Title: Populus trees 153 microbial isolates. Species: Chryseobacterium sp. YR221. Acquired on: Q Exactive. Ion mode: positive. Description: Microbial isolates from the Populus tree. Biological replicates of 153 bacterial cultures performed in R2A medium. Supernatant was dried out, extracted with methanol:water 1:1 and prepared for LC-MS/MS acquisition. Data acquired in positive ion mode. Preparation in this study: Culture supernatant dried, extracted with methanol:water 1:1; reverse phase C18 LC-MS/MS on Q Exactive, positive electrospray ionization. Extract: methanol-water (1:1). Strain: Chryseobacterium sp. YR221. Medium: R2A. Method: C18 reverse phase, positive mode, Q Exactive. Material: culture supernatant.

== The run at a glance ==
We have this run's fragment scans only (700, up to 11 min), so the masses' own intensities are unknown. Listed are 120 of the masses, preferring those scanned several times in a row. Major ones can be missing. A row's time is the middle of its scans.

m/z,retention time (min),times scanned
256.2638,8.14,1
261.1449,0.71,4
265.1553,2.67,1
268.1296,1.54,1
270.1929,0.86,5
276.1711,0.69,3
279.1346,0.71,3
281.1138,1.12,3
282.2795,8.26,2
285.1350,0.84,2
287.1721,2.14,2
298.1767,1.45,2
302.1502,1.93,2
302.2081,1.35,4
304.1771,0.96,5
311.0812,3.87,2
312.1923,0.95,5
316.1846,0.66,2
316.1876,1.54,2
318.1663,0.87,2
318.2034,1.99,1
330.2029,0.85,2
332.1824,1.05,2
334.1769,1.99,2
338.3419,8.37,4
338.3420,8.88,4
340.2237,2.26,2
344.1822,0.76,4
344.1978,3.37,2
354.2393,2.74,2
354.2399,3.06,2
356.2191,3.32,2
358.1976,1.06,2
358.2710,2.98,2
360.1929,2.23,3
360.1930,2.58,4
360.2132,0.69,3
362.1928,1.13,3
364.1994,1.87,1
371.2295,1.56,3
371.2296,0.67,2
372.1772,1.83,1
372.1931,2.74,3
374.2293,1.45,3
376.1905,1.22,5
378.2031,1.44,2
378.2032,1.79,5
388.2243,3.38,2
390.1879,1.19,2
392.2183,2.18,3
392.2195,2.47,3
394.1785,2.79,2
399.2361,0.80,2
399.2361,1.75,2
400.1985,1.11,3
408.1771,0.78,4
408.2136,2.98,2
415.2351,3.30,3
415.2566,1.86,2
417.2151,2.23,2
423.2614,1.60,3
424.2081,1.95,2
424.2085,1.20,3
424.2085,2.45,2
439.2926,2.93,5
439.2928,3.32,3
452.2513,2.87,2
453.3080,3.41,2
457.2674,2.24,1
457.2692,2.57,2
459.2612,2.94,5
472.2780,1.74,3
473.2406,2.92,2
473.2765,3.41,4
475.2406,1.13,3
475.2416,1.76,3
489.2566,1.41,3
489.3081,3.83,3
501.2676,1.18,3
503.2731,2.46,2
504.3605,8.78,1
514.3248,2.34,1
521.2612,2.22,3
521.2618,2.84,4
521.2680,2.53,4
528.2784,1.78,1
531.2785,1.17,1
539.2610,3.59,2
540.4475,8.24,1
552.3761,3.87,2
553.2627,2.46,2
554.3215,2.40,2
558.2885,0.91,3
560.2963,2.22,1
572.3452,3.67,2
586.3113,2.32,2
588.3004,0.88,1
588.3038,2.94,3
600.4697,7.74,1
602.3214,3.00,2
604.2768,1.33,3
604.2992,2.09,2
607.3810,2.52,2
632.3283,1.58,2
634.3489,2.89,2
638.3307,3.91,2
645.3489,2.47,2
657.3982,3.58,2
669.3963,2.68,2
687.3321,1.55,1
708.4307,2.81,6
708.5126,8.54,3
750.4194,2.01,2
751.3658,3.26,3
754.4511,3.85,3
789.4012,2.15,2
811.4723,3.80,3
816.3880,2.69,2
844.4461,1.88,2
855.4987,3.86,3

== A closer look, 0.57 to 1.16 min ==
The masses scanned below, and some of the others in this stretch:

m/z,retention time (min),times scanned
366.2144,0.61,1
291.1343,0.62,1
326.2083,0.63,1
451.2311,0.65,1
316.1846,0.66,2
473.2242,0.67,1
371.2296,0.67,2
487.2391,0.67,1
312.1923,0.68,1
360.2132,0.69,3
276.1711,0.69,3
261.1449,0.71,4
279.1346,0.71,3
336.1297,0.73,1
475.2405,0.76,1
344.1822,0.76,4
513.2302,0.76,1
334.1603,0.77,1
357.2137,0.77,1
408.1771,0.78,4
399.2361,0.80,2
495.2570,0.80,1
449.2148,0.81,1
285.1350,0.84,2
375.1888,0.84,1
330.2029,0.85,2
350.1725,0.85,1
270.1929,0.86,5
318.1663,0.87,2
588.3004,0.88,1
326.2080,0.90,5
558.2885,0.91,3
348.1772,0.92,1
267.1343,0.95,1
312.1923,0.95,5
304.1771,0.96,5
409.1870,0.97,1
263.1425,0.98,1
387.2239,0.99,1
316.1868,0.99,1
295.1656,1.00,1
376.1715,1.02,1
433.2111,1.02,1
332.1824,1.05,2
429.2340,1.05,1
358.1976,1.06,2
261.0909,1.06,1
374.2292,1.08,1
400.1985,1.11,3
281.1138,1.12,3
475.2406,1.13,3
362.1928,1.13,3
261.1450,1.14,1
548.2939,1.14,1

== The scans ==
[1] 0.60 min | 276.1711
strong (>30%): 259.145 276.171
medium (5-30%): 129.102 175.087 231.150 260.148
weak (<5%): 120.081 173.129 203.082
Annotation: Likely formula C15H21N3O2 ([M+H]+, ion C15H22N3O2+). Likely class: Carboxylic acids and derivatives.
Possible structures for C15H21N3O2 [M+H]+ (probability): 3-(4-aminobutyl)-6-benzylpiperazine-2,5-dione, NCCCCC1NC(=O)C(Cc2ccccc2)NC1=O (39%); none of these (61%)
Peak assignments: 276.171: C15H22N3O2+ precursor; 259.145: C15H19N2O2+ loss of NH3; 231.150: C14H19N2O+ loss of CH3NO; 203.082: C11H11N2O2+ loss of C4H11N; 175.087: C10H11N2O+

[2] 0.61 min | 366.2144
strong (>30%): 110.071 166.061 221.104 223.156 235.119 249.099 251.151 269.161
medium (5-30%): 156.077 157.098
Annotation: Likely formula C17H27N5O4 ([M+H]+, ion C17H28N5O4+).
Possible structures for C17H27N5O4 [M+H]+ (probability): CC(C)CC(NC(=O)C(Cc1cnc[nH]1)NC(=O)C1CCCN1)C(=O)O (11%); CCC(C)C(NC(=O)C(Cc1cnc[nH]1)NC(=O)C1CCCN1)C(=O)O (6%); none of these (83%)
Peak assignments: 269.161: C12H21N4O3+ loss of C5H7NO; 251.151: C12H19N4O2+; 249.099: C11H13N4O3+; 235.119: C11H15N4O2+; 223.156: C11H19N4O+; 221.104: C10H13N4O2+; 166.061: C7H8N3O2+; 157.098: C7H13N2O2+; 156.077: C6H10N3O2+; 110.071: C5H8N3+

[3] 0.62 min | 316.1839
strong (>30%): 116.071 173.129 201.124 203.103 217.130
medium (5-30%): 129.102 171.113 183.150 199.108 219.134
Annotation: Low-mass fragments fit 173.129 C8H17N2O2+, 116.071 C5H10NO2+.

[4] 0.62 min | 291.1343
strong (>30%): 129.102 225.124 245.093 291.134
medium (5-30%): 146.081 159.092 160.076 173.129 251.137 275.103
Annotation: Likely formula C15H18N2O4 ([M+H]+, ion C15H19N2O4+). This scan alone may not settle the call.
Possible structures for C15H18N2O4 [M+H]+ (probability): 2-(butanoylamino)-3-(5-hydroxy-1H-indol-3-yl)propanoic acid, CCCC(=O)NC(Cc1c[nH]c2ccc(O)cc12)C(=O)O (21%); none of these (79%)
Peak assignments: 291.134: C15H19N2O4+ precursor; 275.103: C14H15N2O4+ loss of CH4; 245.093: C13H13N2O3+ loss of C2H6O; 225.124: C11H17N2O3+ loss of C4H2O; 160.076: C10H10NO+; 159.092: C10H11N2+; 146.081: C6H12NO3+

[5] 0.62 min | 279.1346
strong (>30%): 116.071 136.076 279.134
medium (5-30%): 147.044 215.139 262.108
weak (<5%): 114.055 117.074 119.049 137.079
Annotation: Neutral formula C14H18N2O4 ([M+H]+); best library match tyrosyl-proline, SMILES NC(Cc1ccc(O)cc1)C(=O)N1CCCC1C(=O)O. Belongs to Carboxylic acids and derivatives.
Peak assignments: 279.134: C14H19N2O4+ precursor; 262.108: C14H16NO4+ loss of NH3; 147.044: C9H7O2+; 119.049: C8H7O+; 116.071: C5H10NO2+; 114.055: C5H8NO2+

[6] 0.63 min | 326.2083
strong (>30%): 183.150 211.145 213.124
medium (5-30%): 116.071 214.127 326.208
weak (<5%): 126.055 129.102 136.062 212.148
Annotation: Likely formula C16H27N3O4 ([M+H]+, ion C16H28N3O4+). Likely class: Polypeptides.
Possible structures for C16H27N3O4 [M+H]+ (probability): Ile-Pro-Pro, CCC(C)C(N)C(=O)N1CCCC1C(=O)N1CCCC1C(=O)O (47%); Leu-Pro-Pro, CC(C)CC(N)C(=O)N1CCCC1C(=O)N1CCCC1C(=O)O (32%); none of these (21%)
Peak assignments: 326.208: C16H28N3O4+ precursor; 213.124: C10H17N2O3+; 211.145: C11H19N2O2+; 183.150: C10H19N2O+; 116.071: C5H10NO2+

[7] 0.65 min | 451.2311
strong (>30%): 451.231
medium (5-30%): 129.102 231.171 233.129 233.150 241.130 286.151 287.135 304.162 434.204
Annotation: Likely formula C20H30N6O6 ([M+H]+, ion C20H31N6O6+). This scan alone may not settle the call.
Possible structures for C20H30N6O6 [M+H]+ (probability): Arg-Glu-Phe, NC(N)=NCCCC(N)C(=O)NC(CCC(=O)O)C(=O)NC(Cc1ccccc1)C(=O)O (16%); none of these (84%)
Peak assignments: 451.231: C20H31N6O6+ precursor; 434.204: C20H28N5O6+ loss of NH3; 304.162: C11H22N5O5+; 287.135: C11H19N4O5+; 286.151: C11H20N5O4+; 241.130: C10H17N4O3+; 233.150: C10H21N2O4+; 233.129: C13H17N2O2+; 231.171: C11H23N2O3+

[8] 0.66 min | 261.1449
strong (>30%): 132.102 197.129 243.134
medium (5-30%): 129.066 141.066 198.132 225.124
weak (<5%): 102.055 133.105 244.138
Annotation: Ion formula C11H21N2O5+; adduct and structure open. Likely class: Carboxylic acids and derivatives. May be an in-source fragment.
Peak assignments: 243.134: C11H19N2O4+ loss of H2O; 225.124: C11H17N2O3+ loss of 2 H2O; 197.129: C10H17N2O2+ loss of CH2O2 + H2O; 141.066: C6H9N2O2+; 132.102: C6H14NO2+; 129.066: C5H9N2O2+

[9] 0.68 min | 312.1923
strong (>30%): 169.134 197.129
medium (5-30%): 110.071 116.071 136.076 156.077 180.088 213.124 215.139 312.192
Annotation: [M+H]+ of C15H25N3O4; a weak lead is Pro-Val-Pro, CC(C)C(NC(=O)C1CCCN1)C(=O)N1CCCC1C(=O)O or something close to it. Likely class: Carboxylic acids and derivatives.
Possible structures for C15H25N3O4 [M+H]+ (probability): Pro-Val-Pro, CC(C)C(NC(=O)C1CCCN1)C(=O)N1CCCC1C(=O)O (41%); Val-pro-pro, CC(C)C(N)C(=O)N1CCCC1C(=O)N1CCCC1C(=O)O (11%); none of these (48%)
Peak assignments: 312.192: C15H26N3O4+ precursor; 215.139: C10H19N2O3+ loss of C5H7NO; 213.124: C10H17N2O3+ loss of C5H9NO; 197.129: C10H17N2O2+; 169.134: C9H17N2O+; 156.077: C6H10N3O2+; 116.071: C5H10NO2+; 110.071: C5H8N3+

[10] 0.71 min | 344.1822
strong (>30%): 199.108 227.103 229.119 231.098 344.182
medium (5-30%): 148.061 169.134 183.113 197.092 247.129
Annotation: Likely formula C15H25N3O6 ([M+H]+, ion C15H26N3O6+). Likely class: Carboxylic acids and derivatives.
Possible structures for C15H25N3O6 [M+H]+ (probability): Pro-Glu-Val, CC(C)C(NC(=O)C(CCC(=O)O)NC(=O)C1CCCN1)C(=O)O (43%); none of these (57%)
Peak assignments: 344.182: C15H26N3O6+ precursor; 247.129: C10H19N2O5+ loss of C5H7NO; 231.098: C9H15N2O5+; 229.119: C10H17N2O4+; 227.103: C10H15N2O4+; 199.108: C9H15N2O3+; 197.092: C9H13N2O3+; 183.113: C9H15N2O2+; 169.134: C9H17N2O+; 148.061: C5H10NO4+

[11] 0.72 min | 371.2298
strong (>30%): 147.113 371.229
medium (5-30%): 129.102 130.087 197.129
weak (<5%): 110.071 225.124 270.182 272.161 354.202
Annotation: Likely formula C17H30N4O5 ([M+H]+, ion C17H31N4O5+). Likely class: Polypeptides.
Possible structures for C17H30N4O5 [M+H]+ (probability): Pyroglutamylisoleucyllysine, CCC(C)C(NC(=O)C1CCC(=O)N1)C(=O)NC(CCCCN)C(=O)O (24%); PyroGlu-Leu-Lys, CC(C)CC(NC(=O)C1CCC(=O)N1)C(=O)NC(CCCCN)C(=O)O (18%); none of these (58%)
Peak assignments: 371.229: C17H31N4O5+ precursor; 354.202: C17H28N3O5+ loss of NH3; 272.161: C12H22N3O4+ loss of C5H9NO; 270.182: C13H24N3O3+; 225.124: C11H17N2O3+; 197.129: C10H17N2O2+; 147.113: C6H15N2O2+; 130.087: C6H12NO2+; 110.071: C5H8N3+

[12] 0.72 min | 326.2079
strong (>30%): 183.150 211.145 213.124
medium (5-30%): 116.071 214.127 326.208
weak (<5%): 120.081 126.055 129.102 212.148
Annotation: Likely formula C16H27N3O4 ([M+H]+, ion C16H28N3O4+). Likely class: Polypeptides.
Possible structures for C16H27N3O4 [M+H]+ (probability): Ile-Pro-Pro, CCC(C)C(N)C(=O)N1CCCC1C(=O)N1CCCC1C(=O)O (47%); Leu-Pro-Pro, CC(C)CC(N)C(=O)N1CCCC1C(=O)N1CCCC1C(=O)O (32%); none of these (21%)
Peak assignments: 326.208: C16H28N3O4+ precursor; 213.124: C10H17N2O3+; 211.145: C11H19N2O2+; 183.150: C10H19N2O+; 116.071: C5H10NO2+

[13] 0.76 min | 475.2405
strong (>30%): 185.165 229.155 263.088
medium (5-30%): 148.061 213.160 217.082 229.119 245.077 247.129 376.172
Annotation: Likely formula C20H34N4O9 ([M+H]+, ion C20H35N4O9+). Likely class: Polypeptides.
Peak assignments: 376.172: C15H26N3O8+ loss of C5H9NO; 263.088: C9H15N2O7+; 247.129: C10H19N2O5+; 245.077: C9H13N2O6+; 229.155: C11H21N2O3+; 229.119: C10H17N2O4+; 217.082: C8H13N2O5+; 213.160: C11H21N2O2+; 185.165: C10H21N2O+; 148.061: C5H10NO4+

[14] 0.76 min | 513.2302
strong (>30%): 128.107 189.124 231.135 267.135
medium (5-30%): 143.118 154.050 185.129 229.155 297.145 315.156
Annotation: Likely formula C20H36N2O13 ([M+H]+, ion C20H37N2O13+).
Peak assignments: 315.156: C14H23N2O6+; 267.135: C13H19N2O4+; 231.135: C10H19N2O4+; 229.155: C11H21N2O3+; 189.124: C8H17N2O3+; 185.129: C9H17N2O2+; 154.050: C7H8NO3+; 143.118: C7H15N2O+; 128.107: C7H14NO+

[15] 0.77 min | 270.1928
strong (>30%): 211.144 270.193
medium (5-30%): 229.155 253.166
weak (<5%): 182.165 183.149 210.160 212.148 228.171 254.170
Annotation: Likely formula C12H23N5O2 ([M+H]+, ion C12H24N5O2+). Likely class: Carboxylic acids and derivatives.
Possible structures for C12H23N5O2 [M+H]+ (probability): cyclo(L-Leu-Arg), CC(C)CC1NC(=O)C(CCCNC(=N)N)NC1=O (42%); CCC(C)C1NC(=O)C(CCCNC(=N)N)NC1=O (in silico) (4%); none of these (54%)
Peak assignments: 270.193: C12H24N5O2+ precursor; 253.166: C12H21N4O2+ loss of NH3; 211.144: C11H19N2O2+ loss of CH5N3; 210.160: C11H20N3O+ loss of CH4N2O; 183.149: C10H19N2O+ loss of C2H5N3O

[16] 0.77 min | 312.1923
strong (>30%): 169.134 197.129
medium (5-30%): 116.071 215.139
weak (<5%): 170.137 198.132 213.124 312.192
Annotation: Ion formula C15H26N3O4+; adduct and structure open. Likely class: Carboxylic acids and derivatives.
Peak assignments: 312.192: C15H26N3O4+ precursor; 215.139: C10H19N2O3+ loss of C5H7NO; 213.124: C10H17N2O3+ loss of C5H9NO; 197.129: C10H17N2O2+; 169.134: C9H17N2O+; 116.071: C5H10NO2+

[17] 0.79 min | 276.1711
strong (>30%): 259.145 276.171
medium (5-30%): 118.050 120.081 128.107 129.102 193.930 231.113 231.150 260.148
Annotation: Ion formula probably C15H22N3O2+.
Possible structures for C15H21N3O2 [M+H]+ (probability): 3-(4-aminobutyl)-6-benzylpiperazine-2,5-dione, NCCCCC1NC(=O)C(Cc2ccccc2)NC1=O (28%); none of these (72%)
Peak assignments: 276.171: C15H22N3O2+ precursor; 259.145: C15H19N2O2+ loss of NH3; 231.150: C14H19N2O+ loss of CH3NO; 231.113: C13H15N2O2+ loss of C2H7N; 128.107: C7H14NO+

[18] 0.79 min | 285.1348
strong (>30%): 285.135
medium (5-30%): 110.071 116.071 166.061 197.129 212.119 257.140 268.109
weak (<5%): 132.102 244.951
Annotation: [M+H]+ of C15H16N4O2; a weak lead is CYCLO(-HIS-PHE), O=C1NC(Cc2cnc[nH]2)C(=O)NC1Cc1ccccc1 or something close to it. Likely class: Carboxylic acids and derivatives.
Peak assignments: 285.135: C15H17N4O2+ precursor; 268.109: C15H14N3O2+ loss of NH3; 257.140: C14H17N4O+ loss of CO; 212.119: C13H14N3+ loss of C2H3NO2; 166.061: C7H8N3O2+; 116.071: C5H10NO2+; 110.071: C5H8N3+

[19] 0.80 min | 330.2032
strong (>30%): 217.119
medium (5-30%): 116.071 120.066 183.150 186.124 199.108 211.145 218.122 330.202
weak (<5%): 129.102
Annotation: Likely formula C15H27N3O5 ([M+H]+, ion C15H28N3O5+). Likely class: Carboxylic acids and derivatives.
Possible structures for C15H27N3O5 [M+H]+ (probability): Ile-Pro-Thr, CCC(C)C(N)C(=O)N1CCCC1C(=O)NC(C(=O)O)C(C)O (24%); Leu-Pro-Thr, CC(C)CC(N)C(=O)N1CCCC1C(=O)NC(C(=O)O)C(C)O (8%); none of these (68%)
Peak assignments: 330.202: C15H28N3O5+ precursor; 217.119: C9H17N2O4+; 211.145: C11H19N2O2+; 199.108: C9H15N2O3+; 186.124: C8H16N3O2+; 183.150: C10H19N2O+; 116.071: C5H10NO2+

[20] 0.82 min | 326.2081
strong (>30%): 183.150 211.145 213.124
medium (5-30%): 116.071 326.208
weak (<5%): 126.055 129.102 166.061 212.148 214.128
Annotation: Likely formula C16H27N3O4 ([M+H]+, ion C16H28N3O4+). Likely class: Polypeptides.
Possible structures for C16H27N3O4 [M+H]+ (probability): Ile-Pro-Pro, CCC(C)C(N)C(=O)N1CCCC1C(=O)N1CCCC1C(=O)O (47%); Leu-Pro-Pro, CC(C)CC(N)C(=O)N1CCCC1C(=O)N1CCCC1C(=O)O (32%); none of these (21%)
Peak assignments: 326.208: C16H28N3O4+ precursor; 213.124: C10H17N2O3+; 211.145: C11H19N2O2+; 183.150: C10H19N2O+; 166.061: C7H8N3O2+; 116.071: C5H10NO2+

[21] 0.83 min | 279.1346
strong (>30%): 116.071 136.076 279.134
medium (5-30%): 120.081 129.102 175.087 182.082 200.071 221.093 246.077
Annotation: Formula C14H18N2O4, ion [M+H]+. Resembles tyrosyl-proline (NC(Cc1ccc(O)cc1)C(=O)N1CCCC1C(=O)O) but not peak for peak; possibly an isomer. Class: Organic acids and derivatives / Carboxylic acids and derivatives.
Peak assignments: 279.134: C14H19N2O4+ precursor; 116.071: C5H10NO2+

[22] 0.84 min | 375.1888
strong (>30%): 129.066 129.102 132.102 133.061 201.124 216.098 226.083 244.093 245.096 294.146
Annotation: [M+H]+ of C15H26N4O7; a weak lead is Glu-Asn-Ile, CCC(C)C(NC(=O)C(CC(N)=O)NC(=O)C(N)CCC(=O)O)C(=O)O or something close to it.
Peak assignments: 294.146: C14H20N3O4+; 244.093: C9H14N3O5+; 226.083: C9H12N3O4+; 216.098: C8H14N3O4+; 201.124: C9H17N2O3+; 133.061: C4H9N2O3+; 132.102: C6H14NO2+; 129.066: C5H9N2O2+

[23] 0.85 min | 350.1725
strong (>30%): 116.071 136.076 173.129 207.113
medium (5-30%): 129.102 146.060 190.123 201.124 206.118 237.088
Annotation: Likely formula C14H27N3O5S ([M+H]+, ion C14H28N3O5S+). Likely class: Carboxylic acids and derivatives.
Possible structures for C14H27N3O5S [M+H]+ (probability): Thr-Val-Met, CSCCC(NC(=O)C(NC(=O)C(N)C(C)O)C(C)C)C(=O)O (15%); none of these (85%)
Peak assignments: 207.113: C11H15N2O2+; 206.118: C12H16NO2+; 201.124: C9H17N2O3+; 190.123: C12H16NO+; 173.129: C8H17N2O2+; 146.060: C9H8NO+; 116.071: C5H10NO2+

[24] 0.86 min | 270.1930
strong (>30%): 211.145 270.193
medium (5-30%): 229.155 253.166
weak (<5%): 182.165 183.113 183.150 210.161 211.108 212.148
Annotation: Likely formula C12H23N5O2 ([M+H]+, ion C12H24N5O2+). Likely class: Carboxylic acids and derivatives.
Possible structures for C12H23N5O2 [M+H]+ (probability): cyclo(L-Leu-Arg), CC(C)CC1NC(=O)C(CCCNC(=N)N)NC1=O (42%); CCC(C)C1NC(=O)C(CCCNC(=N)N)NC1=O (in silico) (4%); none of these (54%)
Peak assignments: 270.193: C12H24N5O2+ precursor; 253.166: C12H21N4O2+ loss of NH3; 211.145: C11H19N2O2+ loss of CH5N3; 210.161: C11H20N3O+ loss of CH4N2O; 183.150: C10H19N2O+ loss of C2H5N3O; 183.113: C9H15N2O2+ loss of C3H9N3

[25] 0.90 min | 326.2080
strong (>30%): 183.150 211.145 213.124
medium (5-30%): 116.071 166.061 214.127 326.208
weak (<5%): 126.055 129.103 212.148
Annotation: Likely formula C16H27N3O4 ([M+H]+, ion C16H28N3O4+). Likely class: Polypeptides.
Possible structures for C16H27N3O4 [M+H]+ (probability): Ile-Pro-Pro, CCC(C)C(N)C(=O)N1CCCC1C(=O)N1CCCC1C(=O)O (47%); Leu-Pro-Pro, CC(C)CC(N)C(=O)N1CCCC1C(=O)N1CCCC1C(=O)O (32%); none of these (21%)
Peak assignments: 326.208: C16H28N3O4+ precursor; 213.124: C10H17N2O3+; 211.145: C11H19N2O2+; 183.150: C10H19N2O+; 166.061: C7H8N3O2+; 116.071: C5H10NO2+

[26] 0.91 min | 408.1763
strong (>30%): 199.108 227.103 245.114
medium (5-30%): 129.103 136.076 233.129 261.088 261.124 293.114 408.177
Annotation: [M+H]+ of C19H25N3O7; a weak lead is Pro-Glu-Tyr, O=C(O)CCC(NC(=O)C1CCCN1)C(=O)NC(Cc1ccc(O)cc1)C(=O)O or something close to it.
Possible structures for C19H25N3O7 [M+H]+ (probability): Pro-Glu-Tyr, O=C(O)CCC(NC(=O)C1CCCN1)C(=O)NC(Cc1ccc(O)cc1)C(=O)O (30%); none of these (70%)
Peak assignments: 408.177: C19H26N3O7+ precursor; 293.114: C14H17N2O5+; 261.124: C14H17N2O3+; 261.088: C13H13N2O4+; 245.114: C10H17N2O5+; 233.129: C13H17N2O2+; 227.103: C10H15N2O4+; 199.108: C9H15N2O3+

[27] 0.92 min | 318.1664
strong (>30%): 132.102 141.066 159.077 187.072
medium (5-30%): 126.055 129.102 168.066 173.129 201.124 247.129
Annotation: Likely formula C13H23N3O6 ([M+H]+, ion C13H24N3O6+).
Peak assignments: 247.129: C10H19N2O5+ loss of C3H5NO; 201.124: C9H17N2O3+; 187.072: C7H11N2O4+; 173.129: C8H17N2O2+; 168.066: C8H10NO3+; 159.077: C6H11N2O3+; 141.066: C6H9N2O2+; 132.102: C6H14NO2+; 126.055: C6H8NO2+

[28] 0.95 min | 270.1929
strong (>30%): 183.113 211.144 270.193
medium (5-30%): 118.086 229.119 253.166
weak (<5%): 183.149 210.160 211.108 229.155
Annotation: Likely formula C12H23N5O2 ([M+H]+, ion C12H24N5O2+). Likely class: Carboxylic acids and derivatives.
Possible structures for C12H23N5O2 [M+H]+ (probability): cyclo(L-Leu-Arg), CC(C)CC1NC(=O)C(CCCNC(=N)N)NC1=O (50%); CCC(C)C1NC(=O)C(CCCNC(=N)N)NC1=O (in silico) (6%); none of these (44%)
Peak assignments: 270.193: C12H24N5O2+ precursor; 253.166: C12H21N4O2+ loss of NH3; 211.144: C11H19N2O2+ loss of CH5N3; 210.160: C11H20N3O+ loss of CH4N2O; 183.149: C10H19N2O+ loss of C2H5N3O; 183.113: C9H15N2O2+ loss of C3H9N3; 118.086: C5H12NO2+

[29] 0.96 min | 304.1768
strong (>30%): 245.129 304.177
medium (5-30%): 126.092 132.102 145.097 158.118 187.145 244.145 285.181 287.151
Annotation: [M+H]+ of C15H21N5O2; a weak lead is N=C(N)NCCCC1NC(=O)C(Cc2ccccc2)NC1=O or something close to it. Likely class: Carboxylic acids and derivatives.
Peak assignments: 304.177: C15H22N5O2+ precursor; 287.151: C15H19N4O2+ loss of NH3; 245.129: C14H17N2O2+ loss of CH5N3; 244.145: C14H18N3O+ loss of CH4N2O; 187.145: C9H19N2O2+; 158.118: C8H16NO2+; 145.097: C6H13N2O2+; 132.102: C6H14NO2+; 126.092: C7H12NO+

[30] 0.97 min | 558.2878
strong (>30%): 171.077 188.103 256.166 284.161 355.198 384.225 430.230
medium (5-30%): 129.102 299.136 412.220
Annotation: Likely formula C23H39N7O9 ([M+H]+, ion C23H40N7O9+). This scan alone may not settle the call.
Peak assignments: 430.230: C18H32N5O7+; 412.220: C18H30N5O6+; 384.225: C17H30N5O5+; 355.198: C16H27N4O5+; 299.136: C12H19N4O5+; 256.166: C12H22N3O3+; 188.103: C7H14N3O3+; 171.077: C7H11N2O3+

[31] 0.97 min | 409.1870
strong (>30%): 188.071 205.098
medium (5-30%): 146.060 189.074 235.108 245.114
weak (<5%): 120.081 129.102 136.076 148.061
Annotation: Likely formula C22H24N4O4 ([M+H]+, ion C22H25N4O4+). Likely class: Carboxylic acids and derivatives.
Possible structures for C22H24N4O4 [M+H]+ (probability): NCC(=O)NC(Cc1ccccc1)C(=O)NC(Cc1c[nH]c2ccccc12)C(=O)O (33%); NC(Cc1ccccc1)C(=O)NCC(=O)NC(Cc1c[nH]c2ccccc12)C(=O)O (9%); none of these (58%)
Peak assignments: 235.108: C12H15N2O3+; 205.098: C11H13N2O2+; 188.071: C11H10NO2+; 146.060: C9H8NO+

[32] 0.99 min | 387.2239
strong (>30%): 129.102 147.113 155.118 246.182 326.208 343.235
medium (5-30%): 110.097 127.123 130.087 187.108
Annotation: Likely formula C17H30N4O6 ([M+H]+, ion C17H31N4O6+).
Peak assignments: 343.235: C16H31N4O4+ loss of CO2; 326.208: C16H28N3O4+ loss of CH3NO2; 246.182: C11H24N3O3+; 187.108: C8H15N2O3+; 155.118: C8H15N2O+; 147.113: C6H15N2O2+; 130.087: C6H12NO2+; 127.123: C7H15N2+; 110.097: C7H12N+

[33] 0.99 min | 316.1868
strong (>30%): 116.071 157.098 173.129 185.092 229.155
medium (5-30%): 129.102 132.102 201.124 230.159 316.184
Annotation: Likely formula C14H25N3O5 ([M+H]+, ion C14H26N3O5+). Likely class: Carboxylic acids and derivatives.
Peak assignments: 316.184: C14H26N3O5+ precursor; 229.155: C11H21N2O3+ loss of C3H5NO2; 201.124: C9H17N2O3+; 185.092: C8H13N2O3+; 173.129: C8H17N2O2+; 157.098: C7H13N2O2+; 132.102: C6H14NO2+; 116.071: C5H10NO2+

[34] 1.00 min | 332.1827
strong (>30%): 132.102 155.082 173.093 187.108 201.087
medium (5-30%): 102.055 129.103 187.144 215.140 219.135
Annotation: Likely formula C14H25N3O6 ([M+H]+, ion C14H26N3O6+).
Peak assignments: 219.135: C9H19N2O4+; 215.140: C10H19N2O3+; 201.087: C8H13N2O4+; 187.144: C9H19N2O2+; 187.108: C8H15N2O3+; 173.093: C7H13N2O3+; 155.082: C7H11N2O2+; 132.102: C6H14NO2+; 102.055: C4H8NO2+

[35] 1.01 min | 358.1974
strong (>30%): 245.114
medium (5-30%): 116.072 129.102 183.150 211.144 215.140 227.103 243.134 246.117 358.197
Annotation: [M+H]+ of C16H27N3O6; a weak lead is Ile-Pro-Glu, CCC(C)C(N)C(=O)N1CCCC1C(=O)NC(CCC(=O)O)C(=O)O or something close to it.
Possible structures for C16H27N3O6 [M+H]+ (probability): Ile-Pro-Glu, CCC(C)C(N)C(=O)N1CCCC1C(=O)NC(CCC(=O)O)C(=O)O (16%); Leu-Pro-Glu, CC(C)CC(N)C(=O)N1CCCC1C(=O)NC(CCC(=O)O)C(=O)O (10%); none of these (74%)
Peak assignments: 358.197: C16H28N3O6+ precursor; 245.114: C10H17N2O5+; 243.134: C11H19N2O4+; 227.103: C10H15N2O4+; 215.140: C10H19N2O3+; 211.144: C11H19N2O2+; 183.150: C10H19N2O+; 116.072: C5H10NO2+

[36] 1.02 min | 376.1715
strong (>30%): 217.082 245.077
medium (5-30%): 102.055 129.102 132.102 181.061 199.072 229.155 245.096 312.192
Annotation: [M+H]+ of C15H25N3O8; a weak lead is Asp-Glu-Ile, CCC(C)C(NC(=O)C(CCC(=O)O)NC(=O)C(N)CC(=O)O)C(=O)O or something close to it.
Peak assignments: 245.077: C9H13N2O6+; 229.155: C11H21N2O3+; 217.082: C8H13N2O5+; 199.072: C8H11N2O4+; 181.061: C8H9N2O3+; 132.102: C6H14NO2+; 102.055: C4H8NO2+

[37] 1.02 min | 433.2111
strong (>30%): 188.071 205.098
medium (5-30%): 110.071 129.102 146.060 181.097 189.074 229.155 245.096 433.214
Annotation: Likely formula C18H32N4O6S ([M+H]+, ion C18H33N4O6S+). Likely class: Polypeptides. This scan alone may not settle the call.
Peak assignments: 433.214: C18H33N4O6S+ precursor; 245.096: C10H17N2O3S+; 229.155: C11H21N2O3+; 205.098: C11H13N2O2+; 188.071: C11H10NO2+; 181.097: C9H13N2O2+; 146.060: C9H8NO+; 110.071: C5H8N3+

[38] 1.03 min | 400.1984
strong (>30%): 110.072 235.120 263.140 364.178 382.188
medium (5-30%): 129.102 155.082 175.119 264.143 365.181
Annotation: [M+H]+ of C20H25N5O4; a weak lead is NC(Cc1cnc[nH]1)C(=O)N1CCCC1C(=O)NC(Cc1ccccc1)C(=O)O or something close to it. Likely class: Polypeptides.
Peak assignments: 382.188: C20H24N5O3+ loss of H2O; 364.178: C20H22N5O2+ loss of 2 H2O; 263.140: C14H19N2O3+; 235.120: C11H15N4O2+; 175.119: C6H15N4O2+; 155.082: C7H11N2O2+; 110.072: C5H8N3+

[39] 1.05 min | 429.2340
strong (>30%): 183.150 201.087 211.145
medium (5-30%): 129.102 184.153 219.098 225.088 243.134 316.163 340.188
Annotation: Likely formula C19H32N4O7 ([M+H]+, ion C19H33N4O7+).
Peak assignments: 340.188: C16H26N3O5+ loss of C3H7NO2; 243.134: C11H19N2O4+; 225.088: C10H13N2O4+; 219.098: C8H15N2O5+; 211.145: C11H19N2O2+; 201.087: C8H13N2O4+; 183.150: C10H19N2O+

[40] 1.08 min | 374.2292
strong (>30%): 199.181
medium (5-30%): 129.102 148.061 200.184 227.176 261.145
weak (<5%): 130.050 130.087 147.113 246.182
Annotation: Likely formula C17H31N3O6 ([M+H]+, ion C17H32N3O6+).
Possible structures for C17H31N3O6 [M+H]+ (probability): Leu-Leu-Glu, CC(C)CC(N)C(=O)NC(CC(C)C)C(=O)NC(CCC(=O)O)C(=O)O (15%); Ile-Ile-Glu, CCC(C)C(N)C(=O)NC(C(=O)NC(CCC(=O)O)C(=O)O)C(C)CC (6%); Ile-Leu-Glu, CCC(C)C(N)C(=O)NC(CC(C)C)C(=O)NC(CCC(=O)O)C(=O)O (4%); Leu-Ile-Glu, CCC(C)C(NC(=O)C(N)CC(C)C)C(=O)NC(CCC(=O)O)C(=O)O (3%); none of these (72%)
Peak assignments: 261.145: C11H21N2O5+; 227.176: C12H23N2O2+; 199.181: C11H23N2O+; 148.061: C5H10NO4+

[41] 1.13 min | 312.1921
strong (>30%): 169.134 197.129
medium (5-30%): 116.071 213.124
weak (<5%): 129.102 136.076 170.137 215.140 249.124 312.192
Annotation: [M+H]+ of C15H25N3O4; a weak lead is Pro-Val-Pro, CC(C)C(NC(=O)C1CCCN1)C(=O)N1CCCC1C(=O)O or something close to it. Likely class: Carboxylic acids and derivatives.
Possible structures for C15H25N3O4 [M+H]+ (probability): Pro-Val-Pro, CC(C)C(NC(=O)C1CCCN1)C(=O)N1CCCC1C(=O)O (42%); Val-pro-pro, CC(C)C(N)C(=O)N1CCCC1C(=O)N1CCCC1C(=O)O (11%); none of these (47%)
Peak assignments: 312.192: C15H26N3O4+ precursor; 215.140: C10H19N2O3+ loss of C5H7NO; 213.124: C10H17N2O3+ loss of C5H9NO; 197.129: C10H17N2O2+; 169.134: C9H17N2O+; 116.071: C5H10NO2+

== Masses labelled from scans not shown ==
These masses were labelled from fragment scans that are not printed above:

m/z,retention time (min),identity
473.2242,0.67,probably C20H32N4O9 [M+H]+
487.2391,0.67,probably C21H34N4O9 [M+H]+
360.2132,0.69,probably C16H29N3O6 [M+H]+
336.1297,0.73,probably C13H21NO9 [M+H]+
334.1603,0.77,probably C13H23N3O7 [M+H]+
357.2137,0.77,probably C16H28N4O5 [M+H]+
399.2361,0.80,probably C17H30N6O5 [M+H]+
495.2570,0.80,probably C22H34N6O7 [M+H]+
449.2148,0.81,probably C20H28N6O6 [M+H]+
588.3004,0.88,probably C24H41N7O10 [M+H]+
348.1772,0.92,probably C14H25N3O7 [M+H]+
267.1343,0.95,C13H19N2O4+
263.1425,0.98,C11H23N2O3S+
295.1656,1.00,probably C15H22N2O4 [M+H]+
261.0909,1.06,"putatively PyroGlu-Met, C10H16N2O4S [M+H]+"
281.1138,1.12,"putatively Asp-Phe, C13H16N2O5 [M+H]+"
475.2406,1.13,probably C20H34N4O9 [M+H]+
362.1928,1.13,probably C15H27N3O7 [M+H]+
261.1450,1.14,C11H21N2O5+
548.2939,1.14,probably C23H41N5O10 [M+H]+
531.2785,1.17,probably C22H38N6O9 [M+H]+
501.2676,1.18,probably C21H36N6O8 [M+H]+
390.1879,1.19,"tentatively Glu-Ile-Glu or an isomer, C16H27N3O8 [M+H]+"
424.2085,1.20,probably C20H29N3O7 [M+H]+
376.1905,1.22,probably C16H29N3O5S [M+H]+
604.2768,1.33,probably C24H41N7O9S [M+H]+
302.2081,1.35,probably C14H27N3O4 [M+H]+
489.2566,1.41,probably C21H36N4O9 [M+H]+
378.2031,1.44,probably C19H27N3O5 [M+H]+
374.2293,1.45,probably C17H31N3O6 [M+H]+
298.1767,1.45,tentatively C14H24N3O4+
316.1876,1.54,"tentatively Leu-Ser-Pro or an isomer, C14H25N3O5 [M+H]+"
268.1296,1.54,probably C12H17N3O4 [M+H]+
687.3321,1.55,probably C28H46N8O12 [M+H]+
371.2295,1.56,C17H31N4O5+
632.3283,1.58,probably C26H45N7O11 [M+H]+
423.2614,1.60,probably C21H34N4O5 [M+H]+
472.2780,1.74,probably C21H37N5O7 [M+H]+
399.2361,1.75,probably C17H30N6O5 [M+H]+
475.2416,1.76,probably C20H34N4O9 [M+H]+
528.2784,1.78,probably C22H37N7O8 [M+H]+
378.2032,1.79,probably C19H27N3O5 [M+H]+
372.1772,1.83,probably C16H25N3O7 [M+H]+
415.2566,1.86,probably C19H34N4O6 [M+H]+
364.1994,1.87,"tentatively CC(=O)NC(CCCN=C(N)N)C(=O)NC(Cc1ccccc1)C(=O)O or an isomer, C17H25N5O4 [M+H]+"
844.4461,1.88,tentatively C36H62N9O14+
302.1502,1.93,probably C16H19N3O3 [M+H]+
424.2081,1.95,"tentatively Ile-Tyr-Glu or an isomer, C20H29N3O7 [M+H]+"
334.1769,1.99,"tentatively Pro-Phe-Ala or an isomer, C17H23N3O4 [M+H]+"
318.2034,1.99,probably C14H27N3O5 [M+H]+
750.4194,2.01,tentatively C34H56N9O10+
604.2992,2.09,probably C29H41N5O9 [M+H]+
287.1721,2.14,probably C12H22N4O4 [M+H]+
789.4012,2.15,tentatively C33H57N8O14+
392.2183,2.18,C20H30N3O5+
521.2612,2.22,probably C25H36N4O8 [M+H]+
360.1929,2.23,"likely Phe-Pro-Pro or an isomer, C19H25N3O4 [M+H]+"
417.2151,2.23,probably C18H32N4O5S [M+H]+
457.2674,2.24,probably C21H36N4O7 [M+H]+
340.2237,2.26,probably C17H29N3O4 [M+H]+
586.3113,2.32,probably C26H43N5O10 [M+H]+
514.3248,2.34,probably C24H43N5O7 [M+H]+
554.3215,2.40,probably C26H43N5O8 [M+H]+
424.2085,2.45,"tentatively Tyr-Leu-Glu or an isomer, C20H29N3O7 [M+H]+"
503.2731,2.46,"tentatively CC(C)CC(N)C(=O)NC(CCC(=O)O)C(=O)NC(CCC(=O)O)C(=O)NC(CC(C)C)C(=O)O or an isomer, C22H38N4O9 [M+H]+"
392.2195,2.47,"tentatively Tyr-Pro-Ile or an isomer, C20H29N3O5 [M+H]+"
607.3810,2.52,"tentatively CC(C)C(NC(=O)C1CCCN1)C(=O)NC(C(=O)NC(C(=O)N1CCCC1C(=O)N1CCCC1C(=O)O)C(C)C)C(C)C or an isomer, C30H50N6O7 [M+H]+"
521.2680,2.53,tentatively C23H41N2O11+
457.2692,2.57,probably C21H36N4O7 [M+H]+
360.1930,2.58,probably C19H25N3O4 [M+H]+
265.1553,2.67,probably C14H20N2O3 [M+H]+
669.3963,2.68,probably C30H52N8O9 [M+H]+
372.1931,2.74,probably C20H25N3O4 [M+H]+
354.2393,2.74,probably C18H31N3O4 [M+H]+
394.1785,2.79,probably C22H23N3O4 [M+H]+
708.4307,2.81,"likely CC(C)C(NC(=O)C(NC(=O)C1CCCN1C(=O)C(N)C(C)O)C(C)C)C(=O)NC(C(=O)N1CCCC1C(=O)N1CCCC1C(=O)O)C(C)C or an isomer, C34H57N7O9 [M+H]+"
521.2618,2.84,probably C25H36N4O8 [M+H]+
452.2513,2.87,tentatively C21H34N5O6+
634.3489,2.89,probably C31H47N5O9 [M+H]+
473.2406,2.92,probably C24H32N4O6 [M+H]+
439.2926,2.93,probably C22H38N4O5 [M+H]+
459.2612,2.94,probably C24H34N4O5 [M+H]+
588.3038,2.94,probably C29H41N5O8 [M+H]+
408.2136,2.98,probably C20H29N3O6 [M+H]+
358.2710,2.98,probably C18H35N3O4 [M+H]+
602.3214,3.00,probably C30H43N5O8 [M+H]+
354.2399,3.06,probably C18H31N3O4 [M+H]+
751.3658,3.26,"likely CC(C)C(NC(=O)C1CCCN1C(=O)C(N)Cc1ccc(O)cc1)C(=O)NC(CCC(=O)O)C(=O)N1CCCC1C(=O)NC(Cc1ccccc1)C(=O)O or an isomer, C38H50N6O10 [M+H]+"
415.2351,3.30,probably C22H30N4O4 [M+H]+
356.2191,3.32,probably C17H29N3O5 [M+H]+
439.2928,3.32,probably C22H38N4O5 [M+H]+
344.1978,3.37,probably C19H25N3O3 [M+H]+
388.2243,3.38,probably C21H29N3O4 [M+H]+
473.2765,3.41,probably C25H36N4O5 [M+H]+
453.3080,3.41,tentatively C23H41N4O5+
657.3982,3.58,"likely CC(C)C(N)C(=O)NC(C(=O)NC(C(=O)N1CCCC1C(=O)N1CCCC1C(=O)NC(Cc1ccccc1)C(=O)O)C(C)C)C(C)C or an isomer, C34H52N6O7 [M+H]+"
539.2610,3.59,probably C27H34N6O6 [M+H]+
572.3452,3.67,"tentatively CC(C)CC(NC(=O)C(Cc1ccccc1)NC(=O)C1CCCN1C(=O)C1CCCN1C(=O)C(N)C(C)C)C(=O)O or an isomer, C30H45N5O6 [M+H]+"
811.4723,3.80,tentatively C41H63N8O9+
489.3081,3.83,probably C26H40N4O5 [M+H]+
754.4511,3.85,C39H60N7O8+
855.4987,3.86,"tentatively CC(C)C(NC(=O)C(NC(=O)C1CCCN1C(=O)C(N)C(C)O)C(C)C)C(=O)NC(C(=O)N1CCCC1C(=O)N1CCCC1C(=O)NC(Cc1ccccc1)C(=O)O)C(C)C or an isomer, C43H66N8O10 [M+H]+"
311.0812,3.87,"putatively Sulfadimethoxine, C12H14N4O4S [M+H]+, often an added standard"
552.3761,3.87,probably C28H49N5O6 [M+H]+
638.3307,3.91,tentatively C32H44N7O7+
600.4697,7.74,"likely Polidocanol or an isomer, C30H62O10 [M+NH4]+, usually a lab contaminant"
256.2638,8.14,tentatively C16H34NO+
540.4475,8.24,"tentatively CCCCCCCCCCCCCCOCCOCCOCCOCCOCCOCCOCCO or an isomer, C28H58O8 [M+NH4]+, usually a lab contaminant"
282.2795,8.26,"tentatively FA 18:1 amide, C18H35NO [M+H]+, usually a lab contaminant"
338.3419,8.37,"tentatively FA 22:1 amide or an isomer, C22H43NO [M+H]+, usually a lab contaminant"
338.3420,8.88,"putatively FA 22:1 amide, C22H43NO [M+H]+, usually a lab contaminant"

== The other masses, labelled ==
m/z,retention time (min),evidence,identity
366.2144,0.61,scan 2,probably C17H27N5O4 [M+H]+
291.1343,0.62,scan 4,probably C15H18N2O4 [M+H]+
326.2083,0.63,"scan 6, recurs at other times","probably C16H27N3O4 [M+H]+ (perhaps background, or a peak's tail)"
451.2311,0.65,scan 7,probably C20H30N6O6 [M+H]+
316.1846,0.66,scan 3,no label
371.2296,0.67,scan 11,probably C17H30N4O5 [M+H]+
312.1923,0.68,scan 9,"tentatively Pro-Val-Pro or an isomer, C15H25N3O4 [M+H]+"
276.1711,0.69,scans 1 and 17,probably C15H21N3O2 [M+H]+
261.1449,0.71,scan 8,C11H21N2O5+
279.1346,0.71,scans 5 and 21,"putatively tyrosyl-proline, C14H18N2O4 [M+H]+"
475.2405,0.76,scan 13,probably C20H34N4O9 [M+H]+
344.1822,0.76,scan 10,probably C15H25N3O6 [M+H]+
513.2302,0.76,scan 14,probably C20H36N2O13 [M+H]+
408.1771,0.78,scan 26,"tentatively Pro-Glu-Tyr or an isomer, C19H25N3O7 [M+H]+"
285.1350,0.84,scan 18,"tentatively CYCLO(-HIS-PHE) or an isomer, C15H16N4O2 [M+H]+"
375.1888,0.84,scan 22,"tentatively Glu-Asn-Ile or an isomer, C15H26N4O7 [M+H]+"
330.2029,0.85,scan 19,probably C15H27N3O5 [M+H]+
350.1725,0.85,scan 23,probably C14H27N3O5S [M+H]+
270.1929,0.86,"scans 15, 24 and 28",probably C12H23N5O2 [M+H]+
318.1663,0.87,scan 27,probably C13H23N3O6 [M+H]+
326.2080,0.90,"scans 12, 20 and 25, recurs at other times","probably C16H27N3O4 [M+H]+ (perhaps background, or a peak's tail)"
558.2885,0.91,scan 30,probably C23H39N7O9 [M+H]+
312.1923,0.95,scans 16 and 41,"tentatively Pro-Val-Pro or an isomer, C15H25N3O4 [M+H]+"
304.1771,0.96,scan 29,"tentatively N=C(N)NCCCC1NC(=O)C(Cc2ccccc2)NC1=O or an isomer, C15H21N5O2 [M+H]+"
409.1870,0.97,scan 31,probably C22H24N4O4 [M+H]+
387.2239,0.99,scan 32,probably C17H30N4O6 [M+H]+
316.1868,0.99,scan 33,probably C14H25N3O5 [M+H]+
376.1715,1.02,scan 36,"tentatively Asp-Glu-Ile or an isomer, C15H25N3O8 [M+H]+"
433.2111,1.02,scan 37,probably C18H32N4O6S [M+H]+
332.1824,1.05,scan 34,probably C14H25N3O6 [M+H]+
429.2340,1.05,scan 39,probably C19H32N4O7 [M+H]+
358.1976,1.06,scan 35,"tentatively Ile-Pro-Glu or an isomer, C16H27N3O6 [M+H]+"
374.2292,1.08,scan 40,probably C17H31N3O6 [M+H]+
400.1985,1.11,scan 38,"tentatively NC(Cc1cnc[nH]1)C(=O)N1CCCC1C(=O)NC(Cc1ccccc1)C(=O)O or an isomer, C20H25N5O4 [M+H]+"
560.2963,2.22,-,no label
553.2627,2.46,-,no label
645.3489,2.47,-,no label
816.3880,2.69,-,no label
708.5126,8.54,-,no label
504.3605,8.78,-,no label